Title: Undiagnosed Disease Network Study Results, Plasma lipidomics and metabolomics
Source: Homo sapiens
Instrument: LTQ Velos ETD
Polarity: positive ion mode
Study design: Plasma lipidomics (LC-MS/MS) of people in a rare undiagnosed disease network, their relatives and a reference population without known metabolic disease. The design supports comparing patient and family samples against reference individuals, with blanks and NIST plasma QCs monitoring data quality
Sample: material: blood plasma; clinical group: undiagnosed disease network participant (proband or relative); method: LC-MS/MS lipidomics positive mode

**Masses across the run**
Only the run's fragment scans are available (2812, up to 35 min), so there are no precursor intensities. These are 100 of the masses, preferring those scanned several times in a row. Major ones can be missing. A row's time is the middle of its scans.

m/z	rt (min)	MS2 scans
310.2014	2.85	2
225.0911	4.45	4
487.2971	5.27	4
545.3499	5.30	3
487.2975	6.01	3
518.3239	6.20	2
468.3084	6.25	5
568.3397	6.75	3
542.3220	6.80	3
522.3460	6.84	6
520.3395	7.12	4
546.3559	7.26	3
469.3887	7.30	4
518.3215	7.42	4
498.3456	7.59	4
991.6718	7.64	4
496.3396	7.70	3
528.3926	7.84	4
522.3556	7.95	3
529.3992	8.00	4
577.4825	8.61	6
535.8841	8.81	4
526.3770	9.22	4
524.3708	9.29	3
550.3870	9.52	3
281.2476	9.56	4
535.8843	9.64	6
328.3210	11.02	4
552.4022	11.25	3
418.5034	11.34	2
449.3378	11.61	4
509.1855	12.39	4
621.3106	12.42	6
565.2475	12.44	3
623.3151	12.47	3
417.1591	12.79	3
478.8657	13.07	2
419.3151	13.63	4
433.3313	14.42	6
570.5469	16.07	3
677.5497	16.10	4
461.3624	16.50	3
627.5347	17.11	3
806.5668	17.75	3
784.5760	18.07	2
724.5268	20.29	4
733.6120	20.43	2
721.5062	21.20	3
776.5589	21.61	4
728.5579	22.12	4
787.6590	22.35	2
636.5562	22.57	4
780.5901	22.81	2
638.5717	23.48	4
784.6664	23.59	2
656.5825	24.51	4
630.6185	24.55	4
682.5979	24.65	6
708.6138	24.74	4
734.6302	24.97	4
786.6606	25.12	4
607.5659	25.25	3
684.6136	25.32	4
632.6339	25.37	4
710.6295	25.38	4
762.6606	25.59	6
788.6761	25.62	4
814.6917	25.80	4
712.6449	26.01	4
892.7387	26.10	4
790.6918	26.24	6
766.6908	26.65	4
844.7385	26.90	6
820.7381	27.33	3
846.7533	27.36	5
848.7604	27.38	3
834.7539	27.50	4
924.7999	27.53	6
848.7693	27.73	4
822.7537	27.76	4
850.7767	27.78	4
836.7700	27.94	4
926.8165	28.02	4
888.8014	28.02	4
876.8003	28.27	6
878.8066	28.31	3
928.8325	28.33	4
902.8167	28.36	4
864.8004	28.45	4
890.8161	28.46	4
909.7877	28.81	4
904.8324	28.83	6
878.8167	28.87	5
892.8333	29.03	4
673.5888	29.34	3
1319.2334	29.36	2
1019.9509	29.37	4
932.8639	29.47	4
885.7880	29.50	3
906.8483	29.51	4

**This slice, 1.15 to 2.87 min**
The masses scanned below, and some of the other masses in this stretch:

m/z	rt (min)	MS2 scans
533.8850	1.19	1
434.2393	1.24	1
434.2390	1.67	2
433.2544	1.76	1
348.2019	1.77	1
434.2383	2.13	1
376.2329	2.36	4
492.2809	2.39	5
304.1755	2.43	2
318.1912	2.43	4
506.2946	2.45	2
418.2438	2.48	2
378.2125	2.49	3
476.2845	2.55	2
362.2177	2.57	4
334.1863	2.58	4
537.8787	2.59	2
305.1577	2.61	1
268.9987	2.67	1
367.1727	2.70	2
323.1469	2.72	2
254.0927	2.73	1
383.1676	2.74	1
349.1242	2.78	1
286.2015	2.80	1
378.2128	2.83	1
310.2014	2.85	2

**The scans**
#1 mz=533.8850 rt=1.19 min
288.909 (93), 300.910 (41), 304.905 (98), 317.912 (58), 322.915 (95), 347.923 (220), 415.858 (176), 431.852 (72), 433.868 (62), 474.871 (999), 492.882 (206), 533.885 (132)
Reads as inorganic or metal-containing ion.

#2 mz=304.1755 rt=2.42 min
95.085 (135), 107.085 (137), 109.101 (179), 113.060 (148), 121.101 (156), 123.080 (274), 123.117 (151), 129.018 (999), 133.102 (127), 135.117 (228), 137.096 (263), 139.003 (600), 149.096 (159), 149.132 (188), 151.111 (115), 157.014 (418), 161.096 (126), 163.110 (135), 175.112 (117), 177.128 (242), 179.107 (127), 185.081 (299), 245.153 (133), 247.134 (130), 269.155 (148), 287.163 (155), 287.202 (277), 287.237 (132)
Tentative composition C14H26NO6+.
Peak formulas, by exact mass: m/z 95.085 C7H11+; m/z 107.085 C8H11+; m/z 109.101 C8H13+; m/z 113.060 C6H9O2+; m/z 121.101 C9H13+; m/z 123.080 C8H11O+; m/z 123.117 C9H15+; m/z 129.018 C5H5O4+; m/z 135.117 C10H15+; m/z 137.096 C9H13O+; m/z 149.096 C10H13O+; m/z 151.111 C10H15O+; m/z 157.014 C6H5O5+; m/z 161.096 C11H13O+; m/z 175.112 C12H15O+; m/z 177.128 C12H17O+; m/z 179.107 C11H15O2+; m/z 185.081 C9H13O4+

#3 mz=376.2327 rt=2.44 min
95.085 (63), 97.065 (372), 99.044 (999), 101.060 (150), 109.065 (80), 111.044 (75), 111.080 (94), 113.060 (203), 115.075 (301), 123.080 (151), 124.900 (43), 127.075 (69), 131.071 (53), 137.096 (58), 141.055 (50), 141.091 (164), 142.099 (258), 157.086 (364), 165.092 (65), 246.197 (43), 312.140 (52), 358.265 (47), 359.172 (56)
Tentative composition C18H34NO7+. This ion alone may not settle the call.
Peak formulas, by exact mass: m/z 95.085 C7H11+; m/z 97.065 C6H9O+; m/z 99.044 C5H7O2+; m/z 101.060 C5H9O2+; m/z 109.065 C7H9O+; m/z 111.044 C6H7O2+; m/z 111.080 C7H11O+; m/z 113.060 C6H9O2+; m/z 115.075 C6H11O2+; m/z 123.080 C8H11O+; m/z 127.075 C7H11O2+; m/z 131.071 C6H11O3+; m/z 137.096 C9H13O+; m/z 141.055 C7H9O3+; m/z 141.091 C8H13O2+; m/z 157.086 C8H13O3+; m/z 165.092 C10H13O2+

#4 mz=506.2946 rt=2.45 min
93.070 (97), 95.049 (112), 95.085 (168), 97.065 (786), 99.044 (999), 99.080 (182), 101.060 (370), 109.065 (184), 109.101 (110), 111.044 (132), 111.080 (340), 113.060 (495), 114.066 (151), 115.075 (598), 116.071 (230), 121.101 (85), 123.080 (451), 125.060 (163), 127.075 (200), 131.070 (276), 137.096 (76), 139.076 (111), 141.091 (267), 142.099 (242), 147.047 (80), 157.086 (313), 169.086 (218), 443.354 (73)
Candidate ion formulas, none certain: C24H44NO10+, score 0.49. Low-mass fragments fit 157.086 C8H13O3+, 141.091 C8H13O2+, 139.076 C8H11O2+, 137.096 C9H13O+, 131.070 C6H11O3+, 127.075 C7H11O2+, 123.080 C8H11O+, 121.101 C9H13+, 116.071 C5H10NO2+, 115.075 C6H11O2+, 114.066 C4H8N3O+, 113.060 C6H9O2+, 111.080 C7H11O+, 111.044 C6H7O2+, 109.101 C8H13+, 109.065 C7H9O+, 99.080 C6H11O+, 95.085 C7H11+, 95.049 C6H7O+, 93.070 C7H9+.

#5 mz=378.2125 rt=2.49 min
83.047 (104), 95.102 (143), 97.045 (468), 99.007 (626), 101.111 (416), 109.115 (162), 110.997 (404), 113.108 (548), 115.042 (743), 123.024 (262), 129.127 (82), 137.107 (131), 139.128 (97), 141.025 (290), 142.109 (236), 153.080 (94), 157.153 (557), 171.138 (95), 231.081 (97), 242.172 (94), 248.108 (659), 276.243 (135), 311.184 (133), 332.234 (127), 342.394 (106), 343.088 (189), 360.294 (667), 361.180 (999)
Low-mass fragments fit 142.109 C5H12N5+, 137.107 C8H13N2+, 113.108 C6H13N2+, 99.007 C4H3O3+.

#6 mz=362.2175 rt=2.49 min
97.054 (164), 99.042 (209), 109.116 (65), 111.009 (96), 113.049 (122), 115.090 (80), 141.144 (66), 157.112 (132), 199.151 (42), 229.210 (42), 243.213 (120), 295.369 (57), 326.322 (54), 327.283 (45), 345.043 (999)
Composition C17H32NO7+; not identified further. A better scan would help confirm this. Some main peaks are unassigned, so the spectrum may be mixed.

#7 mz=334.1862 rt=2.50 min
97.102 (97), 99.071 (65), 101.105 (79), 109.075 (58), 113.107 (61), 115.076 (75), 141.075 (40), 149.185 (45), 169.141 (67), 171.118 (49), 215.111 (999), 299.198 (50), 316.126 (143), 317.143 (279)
Composition C15H28NO7+; not identified further. A better scan would help confirm this.

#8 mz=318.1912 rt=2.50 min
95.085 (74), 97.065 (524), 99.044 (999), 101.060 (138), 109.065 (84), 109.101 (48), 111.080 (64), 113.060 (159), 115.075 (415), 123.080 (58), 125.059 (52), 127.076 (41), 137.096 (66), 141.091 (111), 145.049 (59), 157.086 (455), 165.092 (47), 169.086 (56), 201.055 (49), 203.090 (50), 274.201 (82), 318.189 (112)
Likely formula C15H24O6 ([M+NH4]+, ion C15H28NO6+).
Candidates for C15H24O6 [M+NH4]+, with the chance of each: CC=COC1C(C2COC(C)(C)O2)OC2OC(C)(C)OC21 0.11; something else 0.89
Peak formulas, by exact mass: m/z 95.085 C7H11+; m/z 97.065 C6H9O+; m/z 99.044 C5H7O2+; m/z 101.060 C5H9O2+; m/z 109.065 C7H9O+; m/z 109.101 C8H13+; m/z 111.080 C7H11O+; m/z 113.060 C6H9O2+; m/z 115.075 C6H11O2+; m/z 123.080 C8H11O+; m/z 125.059 C7H9O2+; m/z 127.076 C7H11O2+; m/z 137.096 C9H13O+; m/z 141.091 C8H13O2+; m/z 145.049 C6H9O4+; m/z 157.086 C8H13O3+; m/z 169.086 C9H13O3+; m/z 274.201 C14H28NO4+ (CO2 lost); m/z 318.189 C15H28NO6+ (precursor)

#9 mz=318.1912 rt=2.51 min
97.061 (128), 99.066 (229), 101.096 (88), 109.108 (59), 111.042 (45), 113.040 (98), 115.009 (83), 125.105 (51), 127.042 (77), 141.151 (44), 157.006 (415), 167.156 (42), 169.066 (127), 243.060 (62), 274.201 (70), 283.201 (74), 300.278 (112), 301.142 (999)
Composition C15H28NO6+; not identified further. A better scan would help confirm this. Some main peaks are unassigned, so the spectrum may be mixed.

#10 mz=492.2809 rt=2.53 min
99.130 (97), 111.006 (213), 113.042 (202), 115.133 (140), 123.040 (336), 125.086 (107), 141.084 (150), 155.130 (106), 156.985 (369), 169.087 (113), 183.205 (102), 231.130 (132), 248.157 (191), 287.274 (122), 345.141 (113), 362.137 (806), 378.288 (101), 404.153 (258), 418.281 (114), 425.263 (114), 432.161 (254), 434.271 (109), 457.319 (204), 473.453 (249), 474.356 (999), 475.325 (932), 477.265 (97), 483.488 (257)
Composition C23H42NO10+; not identified further. A better scan would help confirm this.

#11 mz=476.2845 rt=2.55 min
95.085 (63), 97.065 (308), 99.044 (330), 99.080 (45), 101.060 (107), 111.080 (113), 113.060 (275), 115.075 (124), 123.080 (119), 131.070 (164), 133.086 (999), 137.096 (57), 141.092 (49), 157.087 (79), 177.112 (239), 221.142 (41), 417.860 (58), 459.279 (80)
Tentative composition C23H42NO9+.
Peak formulas, by exact mass: m/z 95.085 C7H11+; m/z 97.065 C6H9O+; m/z 99.044 C5H7O2+; m/z 99.080 C6H11O+; m/z 101.060 C5H9O2+; m/z 111.080 C7H11O+; m/z 113.060 C6H9O2+; m/z 115.075 C6H11O2+; m/z 123.080 C8H11O+; m/z 131.070 C6H11O3+; m/z 133.086 C6H13O3+; m/z 137.096 C9H13O+; m/z 141.092 C8H13O2+; m/z 157.087 C8H13O3+; m/z 177.112 C8H17O4+

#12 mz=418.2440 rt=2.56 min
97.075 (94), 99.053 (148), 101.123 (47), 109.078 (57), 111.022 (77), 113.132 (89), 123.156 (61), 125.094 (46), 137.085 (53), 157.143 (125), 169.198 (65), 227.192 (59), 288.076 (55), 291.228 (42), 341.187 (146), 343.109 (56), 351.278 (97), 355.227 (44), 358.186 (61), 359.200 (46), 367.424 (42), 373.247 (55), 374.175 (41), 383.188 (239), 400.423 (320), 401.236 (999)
Tentative composition C20H36NO8+. A better scan would help confirm this. Some main peaks are unassigned, so the spectrum may be mixed.

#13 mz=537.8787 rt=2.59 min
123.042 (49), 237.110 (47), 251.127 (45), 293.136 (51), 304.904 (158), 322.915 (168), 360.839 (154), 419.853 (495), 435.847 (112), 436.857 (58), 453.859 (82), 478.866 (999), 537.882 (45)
Reads as inorganic or metal-containing ion.

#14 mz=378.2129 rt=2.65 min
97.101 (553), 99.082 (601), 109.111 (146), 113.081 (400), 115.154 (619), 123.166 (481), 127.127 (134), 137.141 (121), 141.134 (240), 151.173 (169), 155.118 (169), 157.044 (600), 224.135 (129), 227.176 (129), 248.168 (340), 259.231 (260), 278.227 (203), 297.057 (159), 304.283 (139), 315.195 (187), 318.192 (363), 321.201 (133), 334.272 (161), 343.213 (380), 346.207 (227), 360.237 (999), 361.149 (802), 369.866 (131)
Losses from the precursor: C2H4O2 to 318.192. Low-mass fragments fit 155.118 C8H15N2O+, 97.101 C7H13+.

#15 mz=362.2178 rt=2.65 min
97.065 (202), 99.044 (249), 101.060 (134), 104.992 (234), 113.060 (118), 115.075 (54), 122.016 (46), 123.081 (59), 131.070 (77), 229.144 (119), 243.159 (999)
Likely formula C17H28O7 ([M+NH4]+, ion C17H32NO7+). A better scan would help confirm this.
Peak formulas, by exact mass: m/z 97.065 C6H9O+; m/z 99.044 C5H7O2+; m/z 101.060 C5H9O2+; m/z 113.060 C6H9O2+; m/z 115.075 C6H11O2+; m/z 123.081 C8H11O+; m/z 131.070 C6H11O3+; m/z 229.144 C12H21O4+; m/z 243.159 C13H23O4+

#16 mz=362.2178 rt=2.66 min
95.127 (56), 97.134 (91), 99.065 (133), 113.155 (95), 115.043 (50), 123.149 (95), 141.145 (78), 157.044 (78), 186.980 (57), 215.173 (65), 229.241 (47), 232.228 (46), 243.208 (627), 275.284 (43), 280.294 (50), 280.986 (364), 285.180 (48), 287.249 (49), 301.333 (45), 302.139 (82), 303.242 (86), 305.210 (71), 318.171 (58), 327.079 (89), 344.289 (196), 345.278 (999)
Tentative composition C17H32NO7+. A better scan would help confirm this.

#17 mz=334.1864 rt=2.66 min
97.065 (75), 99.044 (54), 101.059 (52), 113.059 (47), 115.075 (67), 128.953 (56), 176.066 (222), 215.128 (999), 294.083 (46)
Tentative composition C15H28NO7+. A better scan would help confirm this.
Peak formulas, by exact mass: m/z 97.065 C6H9O+; m/z 99.044 C5H7O2+; m/z 101.059 C5H9O2+; m/z 113.059 C6H9O2+; m/z 115.075 C6H11O2+; m/z 215.128 C11H19O4+

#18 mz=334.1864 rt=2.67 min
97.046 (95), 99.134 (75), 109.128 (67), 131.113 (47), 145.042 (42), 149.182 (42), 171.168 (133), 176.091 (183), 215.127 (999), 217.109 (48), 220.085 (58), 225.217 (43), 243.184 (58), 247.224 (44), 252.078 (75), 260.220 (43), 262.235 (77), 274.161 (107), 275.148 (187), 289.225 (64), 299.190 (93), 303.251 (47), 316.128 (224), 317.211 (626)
Tentative composition C15H28NO7+. A better scan would help confirm this.

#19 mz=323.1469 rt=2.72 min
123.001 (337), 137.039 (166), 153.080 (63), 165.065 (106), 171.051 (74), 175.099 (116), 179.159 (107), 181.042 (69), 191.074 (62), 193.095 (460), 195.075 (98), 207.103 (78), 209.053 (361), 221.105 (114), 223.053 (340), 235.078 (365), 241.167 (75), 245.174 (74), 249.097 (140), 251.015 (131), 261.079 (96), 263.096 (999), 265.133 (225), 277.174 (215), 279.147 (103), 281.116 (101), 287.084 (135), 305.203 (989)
Tentative composition C15H24NaO6+. A better scan would help confirm this.

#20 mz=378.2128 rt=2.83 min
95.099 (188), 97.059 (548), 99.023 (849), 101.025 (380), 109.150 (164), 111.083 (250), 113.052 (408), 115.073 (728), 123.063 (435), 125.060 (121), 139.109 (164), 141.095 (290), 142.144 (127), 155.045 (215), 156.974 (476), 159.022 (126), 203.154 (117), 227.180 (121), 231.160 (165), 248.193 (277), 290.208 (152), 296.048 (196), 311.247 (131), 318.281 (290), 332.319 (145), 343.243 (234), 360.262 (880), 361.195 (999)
Low-mass fragments fit 155.045 C6H7N2O3+, 125.060 C7H9O2+.

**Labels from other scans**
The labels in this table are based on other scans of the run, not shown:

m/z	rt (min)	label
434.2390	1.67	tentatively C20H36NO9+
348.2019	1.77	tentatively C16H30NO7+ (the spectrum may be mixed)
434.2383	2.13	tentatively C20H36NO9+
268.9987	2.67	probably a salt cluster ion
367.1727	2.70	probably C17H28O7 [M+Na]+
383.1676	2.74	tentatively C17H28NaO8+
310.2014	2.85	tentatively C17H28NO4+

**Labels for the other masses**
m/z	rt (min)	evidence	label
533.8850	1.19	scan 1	probably an inorganic or metal-containing ion
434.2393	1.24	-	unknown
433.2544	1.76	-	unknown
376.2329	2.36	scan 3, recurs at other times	tentatively C18H34NO7+ (perhaps background, or a peak's tail)
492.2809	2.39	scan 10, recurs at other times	probably C23H42NO10+ (perhaps background, or a peak's tail)
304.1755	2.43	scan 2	tentatively C14H26NO6+
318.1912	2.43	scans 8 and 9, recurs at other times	probably C15H24O6 [M+NH4]+ (perhaps background, or a peak's tail)
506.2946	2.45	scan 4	unknown
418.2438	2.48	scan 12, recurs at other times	tentatively C20H36NO8+ (the spectrum may be mixed) (perhaps background, or a peak's tail)
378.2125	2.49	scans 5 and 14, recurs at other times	unknown (perhaps background, or a peak's tail)
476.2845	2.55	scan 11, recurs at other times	tentatively C23H42NO9+ (perhaps background, or a peak's tail)
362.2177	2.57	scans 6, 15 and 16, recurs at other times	probably C17H28O7 [M+NH4]+ (perhaps background, or a peak's tail)
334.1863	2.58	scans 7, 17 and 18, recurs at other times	probably C15H28NO7+ (perhaps background, or a peak's tail)
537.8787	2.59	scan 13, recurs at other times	probably an inorganic or metal-containing ion (perhaps background, or a peak's tail)
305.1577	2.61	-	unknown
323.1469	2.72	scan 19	tentatively C15H24NaO6+
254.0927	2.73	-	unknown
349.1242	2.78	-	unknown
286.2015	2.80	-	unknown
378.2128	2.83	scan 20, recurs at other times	unknown (perhaps background, or a peak's tail)